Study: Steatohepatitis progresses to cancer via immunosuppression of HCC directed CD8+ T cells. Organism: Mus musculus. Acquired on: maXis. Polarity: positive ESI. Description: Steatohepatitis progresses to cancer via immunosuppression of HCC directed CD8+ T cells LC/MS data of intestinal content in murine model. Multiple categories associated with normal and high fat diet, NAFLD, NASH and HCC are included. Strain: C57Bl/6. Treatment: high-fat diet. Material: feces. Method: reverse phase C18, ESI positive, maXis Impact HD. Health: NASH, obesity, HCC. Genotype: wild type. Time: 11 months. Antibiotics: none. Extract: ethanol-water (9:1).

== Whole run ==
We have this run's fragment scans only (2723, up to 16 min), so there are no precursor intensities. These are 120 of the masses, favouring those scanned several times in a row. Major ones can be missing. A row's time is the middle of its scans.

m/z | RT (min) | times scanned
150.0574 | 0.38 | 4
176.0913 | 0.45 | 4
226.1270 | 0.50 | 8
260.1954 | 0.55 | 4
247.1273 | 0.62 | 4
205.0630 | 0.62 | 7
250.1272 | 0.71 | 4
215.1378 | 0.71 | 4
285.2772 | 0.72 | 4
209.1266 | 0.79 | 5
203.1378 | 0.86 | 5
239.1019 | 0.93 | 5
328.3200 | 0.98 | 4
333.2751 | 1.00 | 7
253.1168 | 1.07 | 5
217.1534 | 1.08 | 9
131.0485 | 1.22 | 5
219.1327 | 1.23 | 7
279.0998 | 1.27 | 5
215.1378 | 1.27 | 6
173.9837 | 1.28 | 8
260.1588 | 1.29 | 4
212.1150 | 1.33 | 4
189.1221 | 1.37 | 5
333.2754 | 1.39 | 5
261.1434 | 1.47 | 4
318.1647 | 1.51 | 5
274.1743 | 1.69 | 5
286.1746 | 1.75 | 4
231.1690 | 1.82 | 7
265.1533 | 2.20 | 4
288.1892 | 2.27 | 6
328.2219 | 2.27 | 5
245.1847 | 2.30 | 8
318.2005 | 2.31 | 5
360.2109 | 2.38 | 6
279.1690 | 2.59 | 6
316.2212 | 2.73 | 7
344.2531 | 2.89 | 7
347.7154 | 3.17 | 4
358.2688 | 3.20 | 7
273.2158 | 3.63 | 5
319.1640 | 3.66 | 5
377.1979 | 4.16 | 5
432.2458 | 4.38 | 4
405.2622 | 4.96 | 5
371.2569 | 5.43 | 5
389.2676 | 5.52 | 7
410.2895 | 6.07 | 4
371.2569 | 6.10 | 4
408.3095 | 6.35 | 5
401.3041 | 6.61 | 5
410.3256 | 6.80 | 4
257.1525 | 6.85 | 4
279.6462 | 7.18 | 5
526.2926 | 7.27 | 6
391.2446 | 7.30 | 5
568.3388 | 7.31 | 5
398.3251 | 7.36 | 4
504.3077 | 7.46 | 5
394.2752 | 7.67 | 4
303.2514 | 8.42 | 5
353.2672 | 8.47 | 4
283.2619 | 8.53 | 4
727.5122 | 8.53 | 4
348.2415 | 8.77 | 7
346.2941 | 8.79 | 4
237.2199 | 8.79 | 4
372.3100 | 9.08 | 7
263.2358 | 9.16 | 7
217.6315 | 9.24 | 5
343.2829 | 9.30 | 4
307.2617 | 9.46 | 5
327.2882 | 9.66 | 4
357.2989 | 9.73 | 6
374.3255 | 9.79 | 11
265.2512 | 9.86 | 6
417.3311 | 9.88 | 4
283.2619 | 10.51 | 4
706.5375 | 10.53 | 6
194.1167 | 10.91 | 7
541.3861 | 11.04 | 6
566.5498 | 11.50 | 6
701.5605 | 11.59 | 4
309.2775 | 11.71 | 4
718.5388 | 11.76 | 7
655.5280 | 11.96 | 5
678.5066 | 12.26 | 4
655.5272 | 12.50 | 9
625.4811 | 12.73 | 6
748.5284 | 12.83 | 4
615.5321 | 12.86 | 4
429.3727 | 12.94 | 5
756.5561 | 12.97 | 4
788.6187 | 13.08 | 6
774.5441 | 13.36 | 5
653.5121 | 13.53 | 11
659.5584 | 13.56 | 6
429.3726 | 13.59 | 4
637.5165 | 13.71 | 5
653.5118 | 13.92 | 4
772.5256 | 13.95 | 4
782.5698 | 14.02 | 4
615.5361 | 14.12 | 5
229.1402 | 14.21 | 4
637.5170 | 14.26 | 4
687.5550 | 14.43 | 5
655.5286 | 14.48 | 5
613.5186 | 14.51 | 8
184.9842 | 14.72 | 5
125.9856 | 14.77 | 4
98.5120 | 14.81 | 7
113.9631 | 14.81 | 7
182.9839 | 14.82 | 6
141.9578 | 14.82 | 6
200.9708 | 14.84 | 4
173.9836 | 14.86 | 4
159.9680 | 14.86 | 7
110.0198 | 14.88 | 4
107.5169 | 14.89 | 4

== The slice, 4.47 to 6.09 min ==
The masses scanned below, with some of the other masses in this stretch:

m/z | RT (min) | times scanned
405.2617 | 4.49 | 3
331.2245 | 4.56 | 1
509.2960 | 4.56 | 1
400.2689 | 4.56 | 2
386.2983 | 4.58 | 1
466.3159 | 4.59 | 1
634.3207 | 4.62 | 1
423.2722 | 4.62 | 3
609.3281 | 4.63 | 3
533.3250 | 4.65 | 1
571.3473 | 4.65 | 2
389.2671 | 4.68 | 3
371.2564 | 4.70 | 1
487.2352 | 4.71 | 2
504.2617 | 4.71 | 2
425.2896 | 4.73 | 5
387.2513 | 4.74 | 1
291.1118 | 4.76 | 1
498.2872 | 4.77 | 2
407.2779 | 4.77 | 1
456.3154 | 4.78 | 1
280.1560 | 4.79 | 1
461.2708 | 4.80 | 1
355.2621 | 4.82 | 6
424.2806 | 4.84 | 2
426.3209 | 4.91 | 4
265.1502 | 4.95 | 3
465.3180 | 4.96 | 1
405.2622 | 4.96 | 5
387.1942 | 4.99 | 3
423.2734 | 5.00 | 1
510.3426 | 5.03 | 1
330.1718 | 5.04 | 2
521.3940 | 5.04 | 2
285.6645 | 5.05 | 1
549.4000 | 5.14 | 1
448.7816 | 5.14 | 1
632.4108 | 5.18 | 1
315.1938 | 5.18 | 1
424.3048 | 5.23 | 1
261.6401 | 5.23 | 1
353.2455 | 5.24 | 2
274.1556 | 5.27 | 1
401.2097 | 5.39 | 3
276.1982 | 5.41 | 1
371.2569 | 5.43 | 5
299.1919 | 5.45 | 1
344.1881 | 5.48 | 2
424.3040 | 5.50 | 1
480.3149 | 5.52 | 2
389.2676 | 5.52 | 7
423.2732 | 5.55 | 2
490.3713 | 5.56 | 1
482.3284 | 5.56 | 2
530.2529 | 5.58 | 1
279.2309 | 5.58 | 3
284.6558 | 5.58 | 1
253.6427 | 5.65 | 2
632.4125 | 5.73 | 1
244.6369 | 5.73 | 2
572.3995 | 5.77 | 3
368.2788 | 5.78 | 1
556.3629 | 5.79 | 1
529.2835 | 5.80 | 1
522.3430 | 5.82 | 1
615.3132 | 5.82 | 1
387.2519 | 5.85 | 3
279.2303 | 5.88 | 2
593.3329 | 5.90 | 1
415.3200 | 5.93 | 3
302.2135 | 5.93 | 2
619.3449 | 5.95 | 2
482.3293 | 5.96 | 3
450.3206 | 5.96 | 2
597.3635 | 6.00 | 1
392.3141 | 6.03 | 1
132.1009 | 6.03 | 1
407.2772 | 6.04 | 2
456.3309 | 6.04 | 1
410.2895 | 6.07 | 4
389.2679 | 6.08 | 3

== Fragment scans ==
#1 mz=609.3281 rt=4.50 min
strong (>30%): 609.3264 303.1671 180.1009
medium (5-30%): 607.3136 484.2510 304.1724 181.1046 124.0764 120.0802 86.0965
Ion C33H45N4O7+, likely [M+H]+ of C33H44N4O7; structure open.
Assigned peaks: 86.0965 C5H12N+; 120.0802 C8H10N+; 124.0764 C7H10NO+; 180.1009 C10H14NO2+; 609.3264 C33H45N4O7+ (precursor)

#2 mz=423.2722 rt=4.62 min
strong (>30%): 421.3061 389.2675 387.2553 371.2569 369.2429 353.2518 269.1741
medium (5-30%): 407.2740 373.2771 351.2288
Precursor loses 3 H2O to 369.2429.

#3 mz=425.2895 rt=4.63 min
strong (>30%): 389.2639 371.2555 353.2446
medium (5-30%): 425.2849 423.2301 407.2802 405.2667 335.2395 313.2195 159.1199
Ion C24H41O6+, likely [M+H]+ of C24H40O6; structure open. Class: Steroids and steroid derivatives.
Assigned peaks: 335.2395 C17H35O6+ (C7H6 lost); 353.2446 C24H33O2+; 371.2555 C24H35O3+ (3 H2O lost); 389.2639 C24H37O4+ (2 H2O lost); 407.2802 C24H39O5+ (H2O lost); 425.2849 C24H41O6+ (precursor)

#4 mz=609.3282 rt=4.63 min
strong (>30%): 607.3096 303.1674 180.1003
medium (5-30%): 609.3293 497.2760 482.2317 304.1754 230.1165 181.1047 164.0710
Tentative composition C33H45N4O7+. This scan alone may not settle the call.
Assigned peaks: 164.0710 C9H10NO2+; 180.1003 C10H14NO2+; 230.1165 C14H16NO2+; 304.1754 C14H26NO6+; 482.2317 C31H32NO4+; 609.3293 C33H45N4O7+ (precursor)

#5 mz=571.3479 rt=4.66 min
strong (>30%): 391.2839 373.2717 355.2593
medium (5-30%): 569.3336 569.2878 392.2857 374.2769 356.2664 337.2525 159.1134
Ion C30H51O10+, likely [M+H]+ of C30H50O10; structure open. This scan alone may not settle the call.
Assigned peaks: 373.2717 C24H37O3+; 391.2839 C24H39O4+

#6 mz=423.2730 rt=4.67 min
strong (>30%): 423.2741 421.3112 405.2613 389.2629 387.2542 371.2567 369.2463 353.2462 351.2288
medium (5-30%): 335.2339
Tentative composition C24H39O6+.

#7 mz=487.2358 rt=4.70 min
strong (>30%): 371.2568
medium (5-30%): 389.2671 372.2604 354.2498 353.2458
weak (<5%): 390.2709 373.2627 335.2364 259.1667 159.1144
Ion C24H39O8S+, likely [M+H]+ of C24H38O8S; structure open.
Assigned peaks: 371.2568 C21H39O3S+; 389.2671 C24H37O4+ (H2O4S lost)
Candidates for C24H38O8S [M+H]+, with the chance of each: CC(CCC(=O)O)C1CCC2C3C(OS(=O)(=O)O)CC4CC(=O)CCC4(C)C3CC(O)C12C: 0.32; CC(CCC(=O)O)C1CCC2C3C(O)CC4CC(=O)CCC4(C)C3CC(OS(=O)(=O)O)C12C (in silico): 0.04; CC(CCC(=O)O)C1CCC2C3C(O)C=C4CC(OS(=O)(=O)O)CCC4(C)C3CC(O)C12C (in silico): 0.03; other: 0.61

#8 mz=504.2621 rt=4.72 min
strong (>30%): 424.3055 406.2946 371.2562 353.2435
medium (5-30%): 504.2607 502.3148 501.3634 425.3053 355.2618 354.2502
Elutes with scan 7, and together they fit one molecule, C24H38O8S, as [M+H]+ there and [M+NH4]+ here. So this ion is probably C24H42NO8S+.

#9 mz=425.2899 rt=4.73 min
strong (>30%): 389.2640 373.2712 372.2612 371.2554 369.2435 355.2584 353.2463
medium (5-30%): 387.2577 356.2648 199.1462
Tentative composition C24H41O6+.

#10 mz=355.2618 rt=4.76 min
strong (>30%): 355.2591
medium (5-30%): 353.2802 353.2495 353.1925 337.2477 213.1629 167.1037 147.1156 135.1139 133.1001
Tentative composition C24H35O2+.

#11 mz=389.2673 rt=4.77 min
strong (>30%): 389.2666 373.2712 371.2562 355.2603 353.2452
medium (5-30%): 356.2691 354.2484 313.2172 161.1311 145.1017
Appears at about the same time as scan 3, and the two masses fit one molecule, C24H40O6, as [M+H]+ there and [M+H-2H2O]+ here. So this ion is probably C24H37O4+.
Assigned peaks: 145.1017 C11H13+; 161.1311 C12H17+; 313.2172 C21H29O2+ (C3H8O2 lost); 353.2452 C24H33O2+ (2 H2O lost); 371.2562 C24H35O3+ (H2O lost); 389.2666 C24H37O4+ (precursor)

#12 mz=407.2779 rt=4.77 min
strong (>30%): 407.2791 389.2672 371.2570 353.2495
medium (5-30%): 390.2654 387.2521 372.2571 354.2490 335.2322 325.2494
Likely 3-alpha-7-beta-12-keto, CC(CCC(=O)O)C1CCC2C3C(O)CC4CC(O)CCC4(C)C3CC(=O)C12C or a close isomer (C24H38O5, [M+H]+).
Assigned peaks: 325.2494 C23H33O+; 335.2322 C24H31O+; 371.2570 C24H35O3+ (2 H2O lost); 389.2672 C24H37O4+ (H2O lost); 407.2791 C24H39O5+ (precursor)
Candidates for C24H38O5 [M+H]+, with the chance of each: 3-alpha-7-beta-12-keto, CC(CCC(=O)O)C1CCC2C3C(O)CC4CC(O)CCC4(C)C3CC(=O)C12C: 0.20; CC(CCC(=O)O)C1CCC2C3C(=O)CC4CC(O)CCC4(C)C3C(O)CC12C: 0.09; 3alpha,12beta-Dihydroxy-11-oxo-5beta-cholan-24-oic Acid, CC(CCC(=O)O)C1CCC2C3CCC4CC(O)CCC4(C)C3C(=O)C(O)C12C: 0.08; CC(CCC(=O)O)C1CC(=O)C2C3CCC4CC(O)CCC4(C)C3CC(O)C12C: 0.03; other: 0.60

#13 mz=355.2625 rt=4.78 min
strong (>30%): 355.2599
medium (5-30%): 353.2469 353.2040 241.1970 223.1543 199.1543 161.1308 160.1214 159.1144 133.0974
Tentative composition C24H35O2+.

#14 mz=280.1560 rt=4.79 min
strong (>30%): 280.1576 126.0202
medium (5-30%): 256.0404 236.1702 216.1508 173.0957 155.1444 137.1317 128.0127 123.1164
Likely Tau-C10:0, CCCCCCCCCC(=O)NCCS(=O)(=O)O or a close isomer (C12H25NO4S, [M+H]+).
Assigned peaks: 123.1164 C9H15+; 126.0202 C2H8NO3S+; 137.1317 C10H17+; 280.1576 C12H26NO4S+ (precursor)
Candidates for C12H25NO4S [M+H]+, with the chance of each: Tau-C10:0, CCCCCCCCCC(=O)NCCS(=O)(=O)O: 0.45; other: 0.55

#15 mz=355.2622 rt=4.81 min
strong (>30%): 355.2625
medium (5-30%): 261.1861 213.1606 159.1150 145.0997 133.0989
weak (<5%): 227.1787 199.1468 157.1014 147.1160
The ion is C24H35O2+.

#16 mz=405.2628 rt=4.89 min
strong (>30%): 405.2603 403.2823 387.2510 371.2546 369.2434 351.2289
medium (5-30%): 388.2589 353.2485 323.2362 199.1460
Ion C24H37O5+, likely [M+H]+ of C24H36O5; structure open. Class: Steroids and steroid derivatives.
Assigned peaks: 199.1460 C15H19+; 323.2362 C23H31O+; 351.2289 C24H31O2+ (3 H2O lost); 369.2434 C24H33O3+ (2 H2O lost); 387.2510 C24H35O4+ (H2O lost); 405.2603 C24H37O5+ (precursor)
Candidates for C24H36O5 [M+H]+, with the chance of each: 3alpha-Hydroxy-1,7-dioxo-5beta-cholan-24-oic Acid, CC(CCC(=O)O)C1CCC2C3C(=O)CC4CC(O)CC(=O)C4(C)C3CCC12C: 0.09; 2beta,3beta-Dihydroxy-6-oxo-5alpha-chol-7-en-24-oic acid, CC(CCC(=O)O)C1CCC2C3=CC(=O)C4CC(O)C(O)CC4(C)C3CCC21C: 0.04; 7beta-hydroxy-3,12-dioxo-5beta-cholan-24-oate, CC(CCC(=O)O)C1CCC2C3C(O)CC4CC(=O)CCC4(C)C3CC(=O)C12C: 0.03; other: 0.84

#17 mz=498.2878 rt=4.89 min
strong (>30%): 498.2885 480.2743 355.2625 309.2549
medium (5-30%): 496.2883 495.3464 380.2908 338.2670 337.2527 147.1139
Tentative composition C26H44NO6S+.
Assigned peaks: 309.2549 C23H33+; 338.2670 C20H36NO3+; 480.2743 C26H42NO5S+ (H2O lost); 498.2885 C26H44NO6S+ (precursor)

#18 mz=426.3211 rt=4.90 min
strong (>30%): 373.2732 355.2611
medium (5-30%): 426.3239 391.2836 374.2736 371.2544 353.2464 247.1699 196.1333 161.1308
Likely cholic acid, CC(CCC(=O)O)C1CCC2C3C(O)CC4CC(O)CCC4(C)C3CC(O)C12C or a close isomer (C24H40O5, [M+NH4]+).
Assigned peaks: 161.1308 C12H17+; 196.1333 C11H18NO2+; 355.2611 C24H35O2+; 373.2732 C24H37O3+ (2 H2O + NH3 lost); 391.2836 C24H39O4+ (H2O + NH3 lost); 426.3239 C24H44NO5+ (precursor)
Candidates for C24H40O5 [M+NH4]+, with the chance of each: cholic acid, CC(CCC(=O)O)C1CCC2C3C(O)CC4CC(O)CCC4(C)C3CC(O)C12C: 0.24; Muricholic acid, CC(CCC(=O)O)C1CCC2C3C(O)C(O)C4CC(O)CCC4(C)C3CCC12C: 0.11; 1,3,12-Trihydroxycholan-24-oic acid, CC(CCC(=O)O)C1CCC2C3CCC4CC(O)CC(O)C4(C)C3CC(O)C12C: 0.03; 6a,12a-Dihydroxylithocholic acid, CC(CCC(=O)O)C1CCC2C3CC(O)C4CC(O)CCC4(C)C3CC(O)C12C: 0.03; other: 0.59

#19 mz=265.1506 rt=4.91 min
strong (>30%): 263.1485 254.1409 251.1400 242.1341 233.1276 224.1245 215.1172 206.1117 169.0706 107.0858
Low-mass fragments fit 107.0858 C8H11+.

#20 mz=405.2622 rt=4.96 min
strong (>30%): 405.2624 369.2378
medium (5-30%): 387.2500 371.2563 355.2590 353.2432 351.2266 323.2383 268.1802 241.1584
Ion C24H37O5+, likely [M+H]+ of C24H36O5; structure open.

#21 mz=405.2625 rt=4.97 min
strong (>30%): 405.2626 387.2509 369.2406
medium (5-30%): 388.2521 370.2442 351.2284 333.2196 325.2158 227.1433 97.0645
Ion C24H37O5+, likely [M+H]+ of C24H36O5; structure open.
Assigned peaks: 97.0645 C6H9O+; 227.1433 C16H19O+; 325.2158 C22H29O2+; 333.2196 C24H29O+; 351.2284 C24H31O2+ (3 H2O lost); 369.2406 C24H33O3+ (2 H2O lost); 387.2509 C24H35O4+ (H2O lost); 405.2626 C24H37O5+ (precursor)
Candidates for C24H36O5 [M+H]+, with the chance of each: 7alpha,12alpha-dihydroxy-3-oxochol-4-en-24-oate, CC(CCC(=O)O)C1CCC2C3C(O)CC4=CC(=O)CCC4(C)C3CC(O)C12C: 0.24; 3alpha,12alpha-Dihydroxy-6-oxo-5beta-chol-7-en-24-oic Acid, CC(CCC(=O)O)C1CCC2C3=CC(=O)C4CC(O)CCC4(C)C3CC(O)C21C: 0.09; CC(CCC(=O)O)C1CCC2C3C(O)CC4=CC(=O)CCC4(C)C3(O)CCC12C: 0.07; 2beta,3beta-Dihydroxy-6-oxo-5alpha-chol-7-en-24-oic acid, CC(CCC(=O)O)C1CCC2C3=CC(=O)C4CC(O)C(O)CC4(C)C3CCC21C: 0.04; other: 0.56

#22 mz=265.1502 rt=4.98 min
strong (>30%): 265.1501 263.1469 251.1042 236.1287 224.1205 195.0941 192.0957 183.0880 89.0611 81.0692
Not annotated.

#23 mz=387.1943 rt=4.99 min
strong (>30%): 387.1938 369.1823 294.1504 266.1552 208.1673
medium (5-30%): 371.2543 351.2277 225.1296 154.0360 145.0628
Precursor loses H2O to 369.1823. Candidate ion formulas, none certain: C18H31N2O5S+ 0.38.

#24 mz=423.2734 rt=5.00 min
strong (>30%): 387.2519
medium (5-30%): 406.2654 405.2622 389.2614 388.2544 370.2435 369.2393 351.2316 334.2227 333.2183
Tentative composition C24H39O6+. This scan alone may not settle the call.
Assigned peaks: 333.2183 C24H29O+; 351.2316 C24H31O2+; 369.2393 C24H33O3+ (3 H2O lost); 387.2519 C24H35O4+ (2 H2O lost); 405.2622 C24H37O5+ (H2O lost)

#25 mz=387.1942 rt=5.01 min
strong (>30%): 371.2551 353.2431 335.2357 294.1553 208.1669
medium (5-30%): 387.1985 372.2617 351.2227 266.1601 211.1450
Unknown.

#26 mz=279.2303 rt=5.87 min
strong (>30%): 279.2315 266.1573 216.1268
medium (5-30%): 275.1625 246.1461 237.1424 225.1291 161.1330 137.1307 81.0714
The ion is C18H31O2+. This scan alone may not settle the call. Much of the strong signal is not assigned to this ion.

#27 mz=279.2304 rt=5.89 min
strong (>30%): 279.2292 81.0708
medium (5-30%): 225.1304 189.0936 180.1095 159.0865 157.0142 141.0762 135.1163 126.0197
Tentative composition C18H31O2+.

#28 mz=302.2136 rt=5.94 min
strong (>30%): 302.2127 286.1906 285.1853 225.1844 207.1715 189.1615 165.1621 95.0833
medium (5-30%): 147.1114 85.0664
Tentative composition C16H32NO2S+. This scan alone may not settle the call.
Assigned peaks: 165.1621 C12H21+; 189.1615 C14H21+; 207.1715 C14H23O+; 225.1844 C14H25O2+ (C2H7NS lost); 285.1853 C16H29O2S+ (NH3 lost); 302.2127 C16H32NO2S+ (precursor)

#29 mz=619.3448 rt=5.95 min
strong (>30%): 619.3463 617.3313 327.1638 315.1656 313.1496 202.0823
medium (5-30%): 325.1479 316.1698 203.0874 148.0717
Tentatively Stercobilinogen, CCC1C(=O)NC(Cc2[nH]c(Cc3[nH]c(CC4NC(=O)C(C)C4CC)c(C)c3CCC(=O)O)c(CCC(=O)O)c2C)C1C (C33H48N4O6, [M+Na]+). Class: Tetrapyrroles and derivatives.
Candidates for C33H48N4O6 [M+Na]+, with the chance of each: Stercobilinogen, CCC1C(=O)NC(Cc2[nH]c(Cc3[nH]c(CC4NC(=O)C(C)C4CC)c(C)c3CCC(=O)O)c(CCC(=O)O)c2C)C1C: 0.68; other: 0.32

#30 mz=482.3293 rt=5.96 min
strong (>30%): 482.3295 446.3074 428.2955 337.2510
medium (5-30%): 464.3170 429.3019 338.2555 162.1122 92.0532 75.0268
Tentatively CSCCNC(=O)CCC(C)C1CCC2C3C(O)CC4CC(O)CCC4(C)C3CC(O)C12C or a related isomer (C27H47NO4S, [M+H]+). Class: Steroids and steroid derivatives.
Assigned peaks: 75.0268 C3H7S+; 92.0532 C3H10NS+; 162.1122 C7H16NO3+; 337.2510 C24H33O+; 428.2955 C27H42NOS+ (3 H2O lost); 429.3019 C24H45O4S+ (C3H3N lost); 446.3074 C27H44NO2S+ (2 H2O lost); 464.3170 C27H46NO3S+ (H2O lost); 482.3295 C27H48NO4S+ (precursor)
Candidates for C27H47NO4S [M+H]+, with the chance of each: CSCCNC(=O)CCC(C)C1CCC2C3C(O)CC4CC(O)CCC4(C)C3CC(O)C12C: 0.41; CSCCNC(=O)CCC(C)C1CCC2C3C(O)C(O)C4CC(O)CCC4(C)C3CCC12C: 0.12; other: 0.47

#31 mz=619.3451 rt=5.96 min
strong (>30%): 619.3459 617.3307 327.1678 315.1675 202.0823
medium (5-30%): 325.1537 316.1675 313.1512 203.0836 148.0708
Tentatively Stercobilinogen, CCC1C(=O)NC(Cc2[nH]c(Cc3[nH]c(CC4NC(=O)C(C)C4CC)c(C)c3CCC(=O)O)c(CCC(=O)O)c2C)C1C (C33H48N4O6, [M+Na]+).
Assigned peaks: 148.0708 C4H10N3O3+; 619.3459 C33H48N4NaO6+ (precursor)
Candidates for C33H48N4O6 [M+Na]+, with the chance of each: Stercobilinogen, CCC1C(=O)NC(Cc2[nH]c(Cc3[nH]c(CC4NC(=O)C(C)C4CC)c(C)c3CCC(=O)O)c(CCC(=O)O)c2C)C1C: 0.67; other: 0.33

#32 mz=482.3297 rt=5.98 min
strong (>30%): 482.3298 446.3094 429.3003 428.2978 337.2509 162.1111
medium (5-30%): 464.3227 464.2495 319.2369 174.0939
Tentatively CSCCNC(=O)CCC(C)C1CCC2C3C(O)CC4CC(O)CCC4(C)C3CC(O)C12C or a related isomer (C27H47NO4S, [M+H]+). Class: Steroids and steroid derivatives. This scan alone may not settle the call.
Assigned peaks: 162.1111 C7H16NO3+; 174.0939 C8H16NOS+; 337.2509 C24H33O+; 428.2978 C27H42NOS+ (3 H2O lost); 446.3094 C27H44NO2S+ (2 H2O lost); 482.3298 C27H48NO4S+ (precursor)
Candidates for C27H47NO4S [M+H]+, with the chance of each: CSCCNC(=O)CCC(C)C1CCC2C3C(O)CC4CC(O)CCC4(C)C3CC(O)C12C: 0.37; CSCCNC(=O)CCC(C)C1CCC2C3C(O)C(O)C4CC(O)CCC4(C)C3CCC12C: 0.11; other: 0.52

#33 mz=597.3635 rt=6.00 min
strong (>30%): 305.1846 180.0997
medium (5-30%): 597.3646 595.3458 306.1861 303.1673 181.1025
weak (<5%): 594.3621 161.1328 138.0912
Elutes with scan 29, and together they fit one molecule, C33H48N4O6, as [M+Na]+ there and [M+H]+ here. Tentatively Stercobilinogen, CCC1C(=O)NC(Cc2[nH]c(Cc3[nH]c(CC4NC(=O)C(C)C4CC)c(C)c3CCC(=O)O)c(CCC(=O)O)c2C)C1C (C33H48N4O6, [M+H]+). Class: Tetrapyrroles and derivatives.
Assigned peaks: 305.1846 C17H25N2O3+; 597.3646 C33H49N4O6+ (precursor)
Candidates for C33H48N4O6 [M+H]+, with the chance of each: Stercobilinogen, CCC1C(=O)NC(Cc2[nH]c(Cc3[nH]c(CC4NC(=O)C(C)C4CC)c(C)c3CCC(=O)O)c(CCC(=O)O)c2C)C1C: 0.69; other: 0.31

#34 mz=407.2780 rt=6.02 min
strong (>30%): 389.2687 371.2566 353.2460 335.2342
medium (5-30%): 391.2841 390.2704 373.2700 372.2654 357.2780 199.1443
Ion C24H39O5+, likely [M+H]+ of C24H38O5; structure open.
Assigned peaks: 335.2342 C24H31O+; 353.2460 C24H33O2+ (3 H2O lost); 371.2566 C24H35O3+ (2 H2O lost); 389.2687 C24H37O4+ (H2O lost)
Candidates for C24H38O5 [M+H]+, with the chance of each: 3-Dehydrocholic acid, CC(CCC(=O)O)C1CCC2C3C(O)CC4CC(=O)CCC4(C)C3CC(O)C12C: 0.15; CC(CCC(=O)O)C1CCC2C3C(O)CC4CC(O)CCC4(C)C3C(=O)CC12C: 0.05; 3alpha,12beta-Dihydroxy-11-oxo-5beta-cholan-24-oic Acid, CC(CCC(=O)O)C1CCC2C3CCC4CC(O)CCC4(C)C3C(=O)C(O)C12C: 0.04; CC(CCC(=O)O)C1CCC2C3C(O)C(=O)C4CC(O)CCC4(C)C3CCC12C: 0.03; CC(CCC(=O)O)C1CCC2C(CC=O)C(C3(C)CCC(O)CC3=O)CCC12C: 0.03; other: 0.70

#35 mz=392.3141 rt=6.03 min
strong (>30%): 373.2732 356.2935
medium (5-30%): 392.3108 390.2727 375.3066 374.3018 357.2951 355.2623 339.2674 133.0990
Tentatively CC(CCC(N)=O)C1CCC2C3CCC4CC(O)CCC4(C)C3CC(O)C12C or a related isomer (C24H41NO3, [M+H]+).
Assigned peaks: 339.2674 C24H35O+ (2 H2O + NH3 lost); 356.2935 C24H38NO+ (2 H2O lost); 374.3018 C24H40NO2+ (H2O lost); 392.3108 C24H42NO3+ (precursor)
Candidates for C24H41NO3 [M+H]+, with the chance of each: CC(CCC(N)=O)C1CCC2C3CCC4CC(O)CCC4(C)C3CC(O)C12C: 0.21; CC(CCC(N)=O)C1CCC2C3C(O)CC4CC(O)CCC4(C)C3CCC12C: 0.13; other: 0.66

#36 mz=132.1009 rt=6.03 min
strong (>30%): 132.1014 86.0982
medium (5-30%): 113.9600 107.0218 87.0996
The ion is C6H14NO2+. This scan alone may not settle the call.

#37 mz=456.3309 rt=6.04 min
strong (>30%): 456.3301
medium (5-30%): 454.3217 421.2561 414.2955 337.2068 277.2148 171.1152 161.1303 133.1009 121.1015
Tentative composition C25H46NO6+. This scan alone may not settle the call.
Assigned peaks: 121.1015 C9H13+; 133.1009 C10H13+; 161.1303 C12H17+; 171.1152 C13H15+; 277.2148 C18H29O2+; 456.3301 C25H46NO6+ (precursor)

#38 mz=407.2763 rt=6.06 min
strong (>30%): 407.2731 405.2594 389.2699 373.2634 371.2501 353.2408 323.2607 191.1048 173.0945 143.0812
Tentative composition C24H39O5+.

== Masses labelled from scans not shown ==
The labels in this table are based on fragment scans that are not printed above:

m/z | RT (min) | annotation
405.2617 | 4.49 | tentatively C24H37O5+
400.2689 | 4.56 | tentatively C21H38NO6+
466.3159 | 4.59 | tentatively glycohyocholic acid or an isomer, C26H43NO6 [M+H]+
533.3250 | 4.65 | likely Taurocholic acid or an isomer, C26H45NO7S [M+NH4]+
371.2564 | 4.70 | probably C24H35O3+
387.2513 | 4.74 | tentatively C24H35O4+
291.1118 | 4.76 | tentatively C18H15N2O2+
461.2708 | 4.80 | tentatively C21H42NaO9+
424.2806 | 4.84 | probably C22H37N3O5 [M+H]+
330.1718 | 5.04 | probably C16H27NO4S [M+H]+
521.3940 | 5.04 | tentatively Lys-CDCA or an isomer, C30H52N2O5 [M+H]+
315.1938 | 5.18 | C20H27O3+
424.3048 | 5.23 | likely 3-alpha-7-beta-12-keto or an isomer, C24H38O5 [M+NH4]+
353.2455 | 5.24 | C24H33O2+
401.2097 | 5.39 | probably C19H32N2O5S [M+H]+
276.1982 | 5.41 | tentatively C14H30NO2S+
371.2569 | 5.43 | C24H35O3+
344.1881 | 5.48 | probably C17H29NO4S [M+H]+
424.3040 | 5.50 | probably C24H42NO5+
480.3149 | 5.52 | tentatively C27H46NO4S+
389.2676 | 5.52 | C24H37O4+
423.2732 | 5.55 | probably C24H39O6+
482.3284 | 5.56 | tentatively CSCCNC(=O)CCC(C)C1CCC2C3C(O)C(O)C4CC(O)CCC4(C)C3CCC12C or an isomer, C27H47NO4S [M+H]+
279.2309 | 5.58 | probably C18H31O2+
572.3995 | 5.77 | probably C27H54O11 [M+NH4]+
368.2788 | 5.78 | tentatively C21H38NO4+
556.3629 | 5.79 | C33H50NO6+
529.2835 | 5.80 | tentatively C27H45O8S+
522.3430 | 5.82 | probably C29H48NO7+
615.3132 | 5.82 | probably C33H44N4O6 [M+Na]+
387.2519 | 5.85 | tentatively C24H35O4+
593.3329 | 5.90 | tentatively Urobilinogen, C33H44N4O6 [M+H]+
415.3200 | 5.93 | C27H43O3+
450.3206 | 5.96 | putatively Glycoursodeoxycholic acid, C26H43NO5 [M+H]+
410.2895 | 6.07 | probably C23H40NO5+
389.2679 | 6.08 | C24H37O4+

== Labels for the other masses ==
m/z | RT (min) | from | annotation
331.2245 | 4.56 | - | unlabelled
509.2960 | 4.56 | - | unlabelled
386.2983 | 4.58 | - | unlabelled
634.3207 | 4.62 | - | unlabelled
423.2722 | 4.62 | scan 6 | tentatively C24H39O6+
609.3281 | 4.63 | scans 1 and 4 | probably C33H44N4O7 [M+H]+
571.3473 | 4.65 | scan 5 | probably C30H50O10 [M+H]+
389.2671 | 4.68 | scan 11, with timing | probably [M+H-2H2O]+ of the molecule that gives 425.2896 (C24H40O6)
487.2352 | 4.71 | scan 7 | probably C24H38O8S [M+H]+
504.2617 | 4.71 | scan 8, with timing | probably [M+NH4]+ of the molecule that gives 487.2352 (C24H38O8S)
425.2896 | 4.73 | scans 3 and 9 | probably C24H40O6 [M+H]+
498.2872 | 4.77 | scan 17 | tentatively C26H44NO6S+
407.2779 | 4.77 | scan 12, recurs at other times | likely 3-alpha-7-beta-12-keto or an isomer, C24H38O5 [M+H]+ (perhaps background, or a peak's tail)
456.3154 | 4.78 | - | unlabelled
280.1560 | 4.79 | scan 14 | likely Tau-C10:0 or an isomer, C12H25NO4S [M+H]+
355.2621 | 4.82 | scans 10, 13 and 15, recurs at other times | tentatively C24H35O2+ (perhaps background, or a peak's tail)
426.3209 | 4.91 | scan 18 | likely cholic acid or an isomer, C24H40O5 [M+NH4]+
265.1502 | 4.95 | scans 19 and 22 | unlabelled
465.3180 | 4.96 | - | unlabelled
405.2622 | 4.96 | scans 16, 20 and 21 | probably C24H36O5 [M+H]+
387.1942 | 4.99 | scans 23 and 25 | unlabelled
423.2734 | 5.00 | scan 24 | tentatively C24H39O6+
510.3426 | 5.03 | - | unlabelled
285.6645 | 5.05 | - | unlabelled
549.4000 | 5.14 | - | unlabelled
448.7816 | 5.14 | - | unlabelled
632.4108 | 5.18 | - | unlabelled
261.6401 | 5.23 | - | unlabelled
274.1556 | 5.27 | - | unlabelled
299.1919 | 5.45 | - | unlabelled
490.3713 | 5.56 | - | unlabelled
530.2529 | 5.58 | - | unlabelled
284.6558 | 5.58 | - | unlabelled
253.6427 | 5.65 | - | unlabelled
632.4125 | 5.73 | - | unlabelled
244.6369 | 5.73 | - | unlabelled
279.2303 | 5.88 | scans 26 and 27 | probably C18H31O2+ (the spectrum may be mixed)
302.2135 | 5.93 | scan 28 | tentatively C16H32NO2S+
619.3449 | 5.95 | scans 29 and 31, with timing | probably [M+Na]+ of the molecule that gives 597.3635 (tentatively Stercobilinogen)
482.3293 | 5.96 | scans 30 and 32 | tentatively CSCCNC(=O)CCC(C)C1CCC2C3C(O)CC4CC(O)CCC4(C)C3CC(O)C12C or an isomer, C27H47NO4S [M+H]+
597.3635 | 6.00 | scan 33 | tentatively Stercobilinogen, C33H48N4O6 [M+H]+
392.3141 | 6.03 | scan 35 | tentatively CC(CCC(N)=O)C1CCC2C3CCC4CC(O)CCC4(C)C3CC(O)C12C or an isomer, C24H41NO3 [M+H]+
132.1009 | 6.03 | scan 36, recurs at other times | probably C6H14NO2+ (perhaps background, or a peak's tail)
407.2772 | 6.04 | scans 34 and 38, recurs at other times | probably C24H38O5 [M+H]+ (perhaps background, or a peak's tail)
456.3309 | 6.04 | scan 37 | tentatively C25H46NO6+

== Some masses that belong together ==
- At 4.71 min, 2 masses probably come from one molecule, C24H38O8S: 487.2352 [M+H]+ and 504.2617 [M+NH4]+.
- At 4.73 min, 2 masses probably come from one molecule, C24H40O6: 425.2896 [M+H]+ and 389.2671 [M+H-2H2O]+.
- At 6.00 min, 2 masses probably come from one molecule, tentatively Stercobilinogen (C33H48N4O6): 597.3635 [M+H]+ and 619.3449 [M+Na]+.